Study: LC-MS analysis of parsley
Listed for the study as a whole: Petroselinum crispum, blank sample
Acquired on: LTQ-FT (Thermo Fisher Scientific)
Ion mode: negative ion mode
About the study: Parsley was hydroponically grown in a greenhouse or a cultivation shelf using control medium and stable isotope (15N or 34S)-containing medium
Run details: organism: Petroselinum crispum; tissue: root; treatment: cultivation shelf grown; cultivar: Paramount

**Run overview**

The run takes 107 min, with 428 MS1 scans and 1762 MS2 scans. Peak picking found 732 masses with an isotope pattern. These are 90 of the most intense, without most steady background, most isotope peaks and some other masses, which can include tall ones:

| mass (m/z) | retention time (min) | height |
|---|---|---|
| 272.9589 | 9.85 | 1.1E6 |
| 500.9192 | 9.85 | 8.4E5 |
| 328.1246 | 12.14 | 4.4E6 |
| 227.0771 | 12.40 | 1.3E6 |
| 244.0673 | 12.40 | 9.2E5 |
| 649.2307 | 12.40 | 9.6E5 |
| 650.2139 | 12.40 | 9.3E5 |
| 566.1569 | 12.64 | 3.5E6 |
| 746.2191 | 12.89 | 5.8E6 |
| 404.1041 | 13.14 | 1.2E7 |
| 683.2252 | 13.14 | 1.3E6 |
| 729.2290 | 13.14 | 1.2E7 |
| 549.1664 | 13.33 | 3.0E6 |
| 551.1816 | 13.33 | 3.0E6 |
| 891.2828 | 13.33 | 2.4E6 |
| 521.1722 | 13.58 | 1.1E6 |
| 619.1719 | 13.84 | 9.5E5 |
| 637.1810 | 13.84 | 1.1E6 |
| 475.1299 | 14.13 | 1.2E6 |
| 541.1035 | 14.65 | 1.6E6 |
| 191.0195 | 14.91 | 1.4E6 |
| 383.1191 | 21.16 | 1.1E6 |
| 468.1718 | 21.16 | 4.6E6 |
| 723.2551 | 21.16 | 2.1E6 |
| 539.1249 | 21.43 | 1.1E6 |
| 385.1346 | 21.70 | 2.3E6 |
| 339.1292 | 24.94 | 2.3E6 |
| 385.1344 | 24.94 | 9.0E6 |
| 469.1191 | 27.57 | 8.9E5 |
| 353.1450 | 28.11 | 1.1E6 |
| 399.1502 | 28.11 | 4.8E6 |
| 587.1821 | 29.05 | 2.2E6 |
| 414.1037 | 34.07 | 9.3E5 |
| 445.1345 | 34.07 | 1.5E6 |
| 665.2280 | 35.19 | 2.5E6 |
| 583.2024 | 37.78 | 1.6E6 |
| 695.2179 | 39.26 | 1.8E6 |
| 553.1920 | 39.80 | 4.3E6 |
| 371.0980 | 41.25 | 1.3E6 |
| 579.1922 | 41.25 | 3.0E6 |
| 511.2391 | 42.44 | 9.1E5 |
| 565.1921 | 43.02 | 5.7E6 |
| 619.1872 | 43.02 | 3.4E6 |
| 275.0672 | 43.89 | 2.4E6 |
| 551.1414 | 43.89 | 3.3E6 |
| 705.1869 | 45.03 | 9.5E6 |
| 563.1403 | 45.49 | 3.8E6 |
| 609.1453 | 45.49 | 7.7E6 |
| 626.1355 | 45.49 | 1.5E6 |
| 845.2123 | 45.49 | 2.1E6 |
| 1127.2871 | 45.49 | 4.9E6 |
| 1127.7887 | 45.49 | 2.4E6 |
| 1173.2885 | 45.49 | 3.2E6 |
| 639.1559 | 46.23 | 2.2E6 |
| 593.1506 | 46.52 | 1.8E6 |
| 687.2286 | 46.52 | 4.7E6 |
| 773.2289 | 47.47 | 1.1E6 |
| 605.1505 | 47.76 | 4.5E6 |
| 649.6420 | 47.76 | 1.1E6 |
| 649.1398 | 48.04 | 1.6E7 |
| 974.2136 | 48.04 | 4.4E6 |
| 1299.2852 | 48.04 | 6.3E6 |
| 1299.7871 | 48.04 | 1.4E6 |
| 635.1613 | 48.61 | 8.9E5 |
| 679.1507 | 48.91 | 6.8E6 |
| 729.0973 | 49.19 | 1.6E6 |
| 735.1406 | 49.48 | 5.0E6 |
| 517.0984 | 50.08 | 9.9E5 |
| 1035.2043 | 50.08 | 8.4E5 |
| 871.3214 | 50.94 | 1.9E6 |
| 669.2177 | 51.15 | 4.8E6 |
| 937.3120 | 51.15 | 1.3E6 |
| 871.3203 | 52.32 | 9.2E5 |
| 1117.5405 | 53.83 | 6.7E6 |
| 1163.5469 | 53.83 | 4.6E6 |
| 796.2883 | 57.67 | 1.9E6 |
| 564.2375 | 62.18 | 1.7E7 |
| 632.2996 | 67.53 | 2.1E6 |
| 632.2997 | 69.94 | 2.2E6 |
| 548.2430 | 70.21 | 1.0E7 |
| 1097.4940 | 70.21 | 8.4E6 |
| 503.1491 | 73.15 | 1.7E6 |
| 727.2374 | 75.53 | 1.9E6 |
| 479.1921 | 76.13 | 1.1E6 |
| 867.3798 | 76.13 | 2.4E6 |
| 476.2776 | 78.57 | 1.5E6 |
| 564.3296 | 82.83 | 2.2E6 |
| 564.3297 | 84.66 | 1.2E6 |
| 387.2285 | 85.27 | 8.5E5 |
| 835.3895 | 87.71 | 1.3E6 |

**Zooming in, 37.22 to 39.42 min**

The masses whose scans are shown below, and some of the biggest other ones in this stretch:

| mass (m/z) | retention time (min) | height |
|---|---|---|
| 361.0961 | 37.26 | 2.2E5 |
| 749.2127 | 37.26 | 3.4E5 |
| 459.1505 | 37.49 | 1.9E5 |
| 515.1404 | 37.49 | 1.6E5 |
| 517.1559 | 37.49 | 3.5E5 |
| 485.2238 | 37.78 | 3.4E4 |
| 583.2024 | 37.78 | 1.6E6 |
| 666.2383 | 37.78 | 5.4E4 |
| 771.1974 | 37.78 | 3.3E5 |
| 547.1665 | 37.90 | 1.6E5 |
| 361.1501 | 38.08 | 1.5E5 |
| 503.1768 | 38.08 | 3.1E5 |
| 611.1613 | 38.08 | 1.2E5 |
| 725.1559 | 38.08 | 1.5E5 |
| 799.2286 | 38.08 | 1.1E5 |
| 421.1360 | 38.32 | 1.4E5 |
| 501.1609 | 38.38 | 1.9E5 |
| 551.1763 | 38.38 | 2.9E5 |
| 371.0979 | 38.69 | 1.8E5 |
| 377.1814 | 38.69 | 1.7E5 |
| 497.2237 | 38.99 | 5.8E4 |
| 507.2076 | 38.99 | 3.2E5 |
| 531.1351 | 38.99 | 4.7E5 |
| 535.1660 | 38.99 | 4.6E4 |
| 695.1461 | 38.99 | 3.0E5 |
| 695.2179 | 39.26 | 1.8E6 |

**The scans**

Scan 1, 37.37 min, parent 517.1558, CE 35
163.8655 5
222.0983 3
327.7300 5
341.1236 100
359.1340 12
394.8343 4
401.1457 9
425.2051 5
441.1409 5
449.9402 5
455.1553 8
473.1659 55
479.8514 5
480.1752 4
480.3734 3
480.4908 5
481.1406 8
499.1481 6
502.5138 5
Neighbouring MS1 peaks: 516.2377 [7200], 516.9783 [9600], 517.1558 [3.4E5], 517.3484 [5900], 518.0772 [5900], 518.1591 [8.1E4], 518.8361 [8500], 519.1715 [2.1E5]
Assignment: Best ion formula, uncertain: C22H29O14-. (p = 0.81).
Peaks:
- 341.1236: C16H21O8- (loss of C6H8O6)
- 359.1340: C16H23O9- (loss of C6H6O5)
- 401.1457: C18H25O10- (loss of C4H4O4)
- 441.1409: C20H25O11- (loss of C2H4O3)
- 455.1553: C21H27O11- (loss of CH2O3)
- 473.1659: C21H29O12- (loss of CO2)
- 499.1481: C22H27O13- (loss of H2O)

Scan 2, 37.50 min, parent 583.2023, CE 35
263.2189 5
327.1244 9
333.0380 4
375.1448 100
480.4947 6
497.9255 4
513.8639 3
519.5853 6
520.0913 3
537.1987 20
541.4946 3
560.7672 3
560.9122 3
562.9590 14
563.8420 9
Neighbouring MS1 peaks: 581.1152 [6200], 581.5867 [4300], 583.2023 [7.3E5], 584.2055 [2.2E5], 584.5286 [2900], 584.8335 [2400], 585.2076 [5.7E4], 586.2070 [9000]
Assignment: Composition C27H35O14-; not identified further. (p = 1.00).
Peaks:
- 327.1244: C19H19O5-
- 375.1448: C20H23O7-
- 537.1987: C26H33O12- (loss of CH2O2)

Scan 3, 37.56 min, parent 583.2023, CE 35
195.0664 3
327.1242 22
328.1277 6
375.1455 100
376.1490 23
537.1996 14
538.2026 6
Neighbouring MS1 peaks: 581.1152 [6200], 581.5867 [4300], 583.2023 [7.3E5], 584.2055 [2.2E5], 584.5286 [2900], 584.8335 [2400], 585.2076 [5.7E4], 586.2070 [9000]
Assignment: Composition C27H35O14-; not identified further. (p = 1.00). Class: Lignan glycosides.
Peaks:
- 327.1242: C19H19O5-
- 375.1455: C20H23O7-
- 537.1996: C26H33O12- (loss of CH2O2)

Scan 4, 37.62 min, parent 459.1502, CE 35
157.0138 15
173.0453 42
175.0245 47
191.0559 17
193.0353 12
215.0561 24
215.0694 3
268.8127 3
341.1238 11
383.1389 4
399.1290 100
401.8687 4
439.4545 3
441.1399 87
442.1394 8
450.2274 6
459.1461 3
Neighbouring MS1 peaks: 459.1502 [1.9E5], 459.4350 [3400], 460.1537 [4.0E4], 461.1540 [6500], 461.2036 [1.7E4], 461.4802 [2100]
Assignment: Composition C20H27O12-; not identified further. (p = 0.92).
Peaks:
- 157.0138: C6H5O5-
- 173.0453: C7H9O5-
- 175.0245: C6H7O6-
- 191.0559: C7H11O6-
- 193.0353: C6H9O7-
- 215.0561: C9H11O6-
- 341.1238: C16H21O8- (loss of C4H6O4)
- 399.1290: C18H23O10- (loss of C2H4O2)
- 441.1399: C20H25O11- (loss of H2O)
- 459.1461: C20H27O12- (precursor)

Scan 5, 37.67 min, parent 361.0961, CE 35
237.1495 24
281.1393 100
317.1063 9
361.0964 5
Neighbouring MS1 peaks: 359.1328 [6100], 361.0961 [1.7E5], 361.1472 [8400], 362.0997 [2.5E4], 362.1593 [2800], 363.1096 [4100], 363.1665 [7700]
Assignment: Best ion formula, uncertain: C15H21O8S-. (p = 0.67).
Peaks:
- 237.1495: C14H21O3- (loss of CO5S)
- 281.1393: C15H21O5- (loss of SO3)
- 317.1063: C14H21O6S- (loss of CO2)
- 361.0964: C15H21O8S- (precursor)

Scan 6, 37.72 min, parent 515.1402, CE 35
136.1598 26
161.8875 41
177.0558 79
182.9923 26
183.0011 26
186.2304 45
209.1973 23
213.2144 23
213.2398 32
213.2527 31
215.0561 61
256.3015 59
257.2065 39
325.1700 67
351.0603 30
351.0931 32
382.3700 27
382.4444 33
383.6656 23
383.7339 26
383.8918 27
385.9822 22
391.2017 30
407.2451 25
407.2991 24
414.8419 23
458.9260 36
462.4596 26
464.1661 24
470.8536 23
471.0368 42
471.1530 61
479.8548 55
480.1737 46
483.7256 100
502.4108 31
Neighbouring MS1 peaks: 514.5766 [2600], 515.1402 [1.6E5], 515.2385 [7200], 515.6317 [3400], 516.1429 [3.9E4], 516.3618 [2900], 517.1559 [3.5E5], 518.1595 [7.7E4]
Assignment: Best ion formula, uncertain: C22H27O14-. Much of the strong signal is not assigned to this ion.

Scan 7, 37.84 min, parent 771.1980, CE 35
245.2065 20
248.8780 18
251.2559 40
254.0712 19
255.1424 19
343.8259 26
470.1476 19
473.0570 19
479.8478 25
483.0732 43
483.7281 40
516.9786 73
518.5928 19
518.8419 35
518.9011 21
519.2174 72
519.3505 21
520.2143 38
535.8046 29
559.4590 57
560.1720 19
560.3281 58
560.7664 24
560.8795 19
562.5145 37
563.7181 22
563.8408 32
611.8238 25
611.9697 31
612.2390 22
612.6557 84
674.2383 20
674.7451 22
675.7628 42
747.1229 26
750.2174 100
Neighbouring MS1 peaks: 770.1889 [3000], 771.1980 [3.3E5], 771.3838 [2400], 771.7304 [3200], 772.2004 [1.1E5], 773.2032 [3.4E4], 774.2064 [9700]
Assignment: Best ion formula, uncertain: C33H39O21-. This scan alone may not settle the call. Much of the strong signal is not assigned to this ion.

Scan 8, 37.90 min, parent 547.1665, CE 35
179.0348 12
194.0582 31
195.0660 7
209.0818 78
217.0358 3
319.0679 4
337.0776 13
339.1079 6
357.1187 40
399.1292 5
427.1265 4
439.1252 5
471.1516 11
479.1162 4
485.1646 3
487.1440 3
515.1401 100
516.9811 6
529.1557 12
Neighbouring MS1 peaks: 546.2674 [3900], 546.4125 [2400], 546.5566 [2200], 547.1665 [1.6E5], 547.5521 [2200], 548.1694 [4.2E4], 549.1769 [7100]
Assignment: Composition C23H31O15-; not identified further. (p = 0.97).
Peaks:
- 179.0348: C9H7O4-
- 194.0582: C10H10O4-•
- 195.0660: C10H11O4-
- 209.0818: C11H13O4-
- 337.0776: C12H17O11-
- 339.1079: C16H19O8-
- 357.1187: C16H21O9- (loss of C7H10O6)
- 399.1292: C18H23O10- (loss of C5H8O5)
- 439.1252: C20H23O11- (loss of C3H8O4)
- 471.1516: C21H27O12- (loss of C2H4O3)
- 515.1401: C22H27O14- (loss of CH4O)
- 529.1557: C23H29O14- (loss of H2O)

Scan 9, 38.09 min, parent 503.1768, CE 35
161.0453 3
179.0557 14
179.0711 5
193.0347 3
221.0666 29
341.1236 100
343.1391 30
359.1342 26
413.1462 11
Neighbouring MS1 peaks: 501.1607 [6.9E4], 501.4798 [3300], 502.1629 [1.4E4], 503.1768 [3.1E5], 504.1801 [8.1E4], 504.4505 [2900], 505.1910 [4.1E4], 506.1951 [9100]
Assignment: Best ion formula, uncertain: C22H31O13-. (p = 0.83).
Peaks:
- 179.0557: C6H11O6-
- 179.0711: C10H11O3-
- 221.0666: C8H13O7-
- 341.1236: C16H21O8- (loss of C6H10O5)
- 343.1391: C16H23O8- (loss of C6H8O5)
- 359.1342: C16H23O9- (loss of C6H8O4)
- 413.1462: C19H25O10- (loss of C3H6O3)

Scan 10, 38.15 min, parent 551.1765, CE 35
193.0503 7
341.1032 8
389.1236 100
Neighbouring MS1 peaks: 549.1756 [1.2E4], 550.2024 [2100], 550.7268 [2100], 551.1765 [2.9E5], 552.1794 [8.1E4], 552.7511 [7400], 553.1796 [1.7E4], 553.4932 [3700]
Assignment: C26H31O13-; most likely C26H32O13 as [M-H]-. No structure assigned. (p = 0.99).
Peaks:
- 193.0503: C10H9O4-
- 341.1032: C19H17O6-
- 389.1236: C20H21O8- (loss of C6H10O5)
Chance of each structure for C26H32O13 [M-H]-:
- 16% COc1cc(C=CC(=O)O)ccc1OC(CO)C(O)c1ccc(OC2OC(CO)C(O)C(O)C2O)c(OC)c1
- 4% COc1cc(C2OCC3(O)C(c4ccc(OC5OC(CO)C(O)C(O)C5O)c(OC)c4)OCC23O)ccc1O
- 80% none of these

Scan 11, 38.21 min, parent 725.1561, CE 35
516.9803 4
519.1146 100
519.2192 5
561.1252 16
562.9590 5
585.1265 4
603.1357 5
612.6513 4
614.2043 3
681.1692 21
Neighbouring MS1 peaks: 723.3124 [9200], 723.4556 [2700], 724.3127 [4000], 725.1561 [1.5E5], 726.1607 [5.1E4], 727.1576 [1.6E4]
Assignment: Best ion formula, uncertain: C31H33O20-. (p = 0.79).
Peaks:
- 519.1146: C24H23O13-
- 561.1252: C26H25O14- (loss of C5H8O6)
- 603.1357: C28H27O15- (loss of C3H6O5)
- 681.1692: C30H33O18- (loss of CO2)

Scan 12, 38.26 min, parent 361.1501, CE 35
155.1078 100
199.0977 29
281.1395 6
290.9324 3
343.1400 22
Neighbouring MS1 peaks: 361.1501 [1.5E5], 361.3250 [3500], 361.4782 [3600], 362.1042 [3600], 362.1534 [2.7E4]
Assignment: C16H25O9-; most likely C16H26O9 as [M-H]-. No structure assigned. (p = 0.77).
Peaks:
- 155.1078: C9H15O2-
- 199.0977: C10H15O4- (loss of C6H10O5)
- 281.1395: C15H21O5- (loss of CH4O4)
- 343.1400: C16H23O8- (loss of H2O)

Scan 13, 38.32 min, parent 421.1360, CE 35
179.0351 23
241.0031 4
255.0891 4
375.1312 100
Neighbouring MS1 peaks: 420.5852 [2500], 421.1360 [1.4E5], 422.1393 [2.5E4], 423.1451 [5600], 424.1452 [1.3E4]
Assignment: Best ion formula, uncertain: C17H25O12-. (p = 0.61).
Peaks:
- 179.0351: C9H7O4-
- 375.1312: C16H23O10- (loss of CH2O2)

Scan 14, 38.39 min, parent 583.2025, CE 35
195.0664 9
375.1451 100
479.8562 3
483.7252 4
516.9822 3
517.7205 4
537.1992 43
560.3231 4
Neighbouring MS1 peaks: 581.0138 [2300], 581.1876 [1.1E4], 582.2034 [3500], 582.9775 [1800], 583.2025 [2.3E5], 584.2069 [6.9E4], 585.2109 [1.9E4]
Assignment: Composition C27H35O14-; not identified further. (p = 0.99).
Peaks:
- 195.0664: C10H11O4-
- 375.1451: C20H23O7-
- 537.1992: C26H33O12- (loss of CH2O2)

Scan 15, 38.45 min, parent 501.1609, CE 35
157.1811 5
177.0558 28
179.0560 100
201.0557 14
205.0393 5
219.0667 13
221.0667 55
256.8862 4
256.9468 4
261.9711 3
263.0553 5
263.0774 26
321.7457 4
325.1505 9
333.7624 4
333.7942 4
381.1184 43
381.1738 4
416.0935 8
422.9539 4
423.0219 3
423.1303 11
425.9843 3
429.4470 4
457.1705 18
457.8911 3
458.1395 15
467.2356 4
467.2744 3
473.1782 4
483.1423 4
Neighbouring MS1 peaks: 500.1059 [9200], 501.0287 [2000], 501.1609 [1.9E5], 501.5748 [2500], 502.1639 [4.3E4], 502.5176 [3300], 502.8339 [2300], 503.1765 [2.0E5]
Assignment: Best ion formula, uncertain: C22H29O13-. (p = 0.84).
Peaks:
- 177.0558: C10H9O3-
- 179.0560: C6H11O6-
- 201.0557: C12H9O3-
- 219.0667: C12H11O4-
- 221.0667: C8H13O7-
- 263.0553: C13H11O6-
- 263.0774: C10H15O8-
- 381.1184: C18H21O9- (loss of C4H8O4)
- 423.1303: C20H23O10- (loss of C2H6O3)
- 457.1705: C21H29O11- (loss of CO2)

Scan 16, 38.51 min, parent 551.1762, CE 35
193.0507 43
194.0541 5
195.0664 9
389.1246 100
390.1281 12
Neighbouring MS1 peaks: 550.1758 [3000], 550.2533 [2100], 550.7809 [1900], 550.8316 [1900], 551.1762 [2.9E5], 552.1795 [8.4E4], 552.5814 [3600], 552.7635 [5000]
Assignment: C26H31O13-; most likely C26H32O13 as [M-H]-. No structure assigned. (p = 0.98).
Peaks:
- 193.0507: C10H9O4-
- 195.0664: C10H11O4-
- 389.1246: C20H21O8- (loss of C6H10O5)
Chance of each structure for C26H32O13 [M-H]-:
- 16% COc1cc(C=CC(=O)O)ccc1OC(CO)C(O)c1ccc(OC2OC(CO)C(O)C(O)C2O)c(OC)c1
- 4% COc1cc(C2OCC3(O)C(c4ccc(OC5OC(CO)C(O)C(O)C5O)c(OC)c4)OCC23O)ccc1O
- 80% none of these

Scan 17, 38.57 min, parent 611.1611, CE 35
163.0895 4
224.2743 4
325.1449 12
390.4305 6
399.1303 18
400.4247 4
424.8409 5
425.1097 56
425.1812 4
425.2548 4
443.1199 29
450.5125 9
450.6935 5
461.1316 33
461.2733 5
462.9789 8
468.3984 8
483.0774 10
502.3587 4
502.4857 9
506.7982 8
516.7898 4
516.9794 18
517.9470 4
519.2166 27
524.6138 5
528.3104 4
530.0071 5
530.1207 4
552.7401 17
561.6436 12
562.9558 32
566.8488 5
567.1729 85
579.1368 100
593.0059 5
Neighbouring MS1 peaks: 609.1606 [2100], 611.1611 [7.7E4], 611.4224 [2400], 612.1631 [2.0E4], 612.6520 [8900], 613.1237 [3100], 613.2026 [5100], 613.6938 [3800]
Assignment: Best ion formula, uncertain: C27H31O16-. (p = 0.86).
Peaks:
- 325.1449: C20H21O4-
- 399.1303: C18H23O10-
- 425.1097: C19H21O11- (loss of C8H10O5)
- 443.1199: C19H23O12- (loss of C8H8O4)
- 461.1316: C19H25O13- (loss of C8H6O3)
- 483.0774: C20H19O14- (loss of C7H12O2)
- 567.1729: C26H31O14- (loss of CO2)
- 579.1368: C26H27O15- (loss of CH4O)

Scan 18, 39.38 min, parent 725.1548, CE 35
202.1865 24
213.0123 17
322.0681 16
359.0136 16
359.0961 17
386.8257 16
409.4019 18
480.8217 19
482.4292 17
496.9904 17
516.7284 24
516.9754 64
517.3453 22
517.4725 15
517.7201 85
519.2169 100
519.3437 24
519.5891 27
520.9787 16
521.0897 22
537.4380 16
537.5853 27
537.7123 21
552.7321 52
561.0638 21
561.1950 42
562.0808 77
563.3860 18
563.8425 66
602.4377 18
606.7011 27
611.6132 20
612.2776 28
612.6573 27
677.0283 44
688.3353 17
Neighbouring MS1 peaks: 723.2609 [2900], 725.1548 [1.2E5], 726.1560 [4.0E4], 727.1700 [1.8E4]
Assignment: Best ion formula, uncertain: C31H33O20-. This scan alone may not settle the call. Much of the strong signal is not assigned to this ion.

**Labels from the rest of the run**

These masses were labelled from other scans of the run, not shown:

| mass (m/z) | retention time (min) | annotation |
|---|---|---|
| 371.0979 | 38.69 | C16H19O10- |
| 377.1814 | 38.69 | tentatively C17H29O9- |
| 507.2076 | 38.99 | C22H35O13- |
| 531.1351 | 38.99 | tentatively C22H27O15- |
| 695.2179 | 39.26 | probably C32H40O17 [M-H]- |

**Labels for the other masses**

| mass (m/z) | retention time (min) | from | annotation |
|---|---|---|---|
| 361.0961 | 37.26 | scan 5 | tentatively C15H21O8S- |
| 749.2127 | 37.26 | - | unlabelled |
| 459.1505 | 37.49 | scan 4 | C20H27O12- |
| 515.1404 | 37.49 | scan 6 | tentatively C22H27O14- (the spectrum may be mixed) |
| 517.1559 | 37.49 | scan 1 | tentatively C22H29O14- |
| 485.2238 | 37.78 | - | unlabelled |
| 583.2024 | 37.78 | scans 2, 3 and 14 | C27H35O14- |
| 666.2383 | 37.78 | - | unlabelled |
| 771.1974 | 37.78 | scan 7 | tentatively C33H39O21- (the spectrum may be mixed) |
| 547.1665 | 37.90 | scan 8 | C23H31O15- |
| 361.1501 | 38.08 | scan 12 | probably C16H26O9 [M-H]- |
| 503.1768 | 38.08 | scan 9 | tentatively C22H31O13- |
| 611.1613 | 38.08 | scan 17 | tentatively C27H31O16- |
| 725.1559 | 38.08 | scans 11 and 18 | tentatively C31H33O20- |
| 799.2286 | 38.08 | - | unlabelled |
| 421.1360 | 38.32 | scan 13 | tentatively C17H25O12- |
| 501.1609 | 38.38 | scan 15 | tentatively C22H29O13- |
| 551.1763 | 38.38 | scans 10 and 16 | probably C26H32O13 [M-H]- |
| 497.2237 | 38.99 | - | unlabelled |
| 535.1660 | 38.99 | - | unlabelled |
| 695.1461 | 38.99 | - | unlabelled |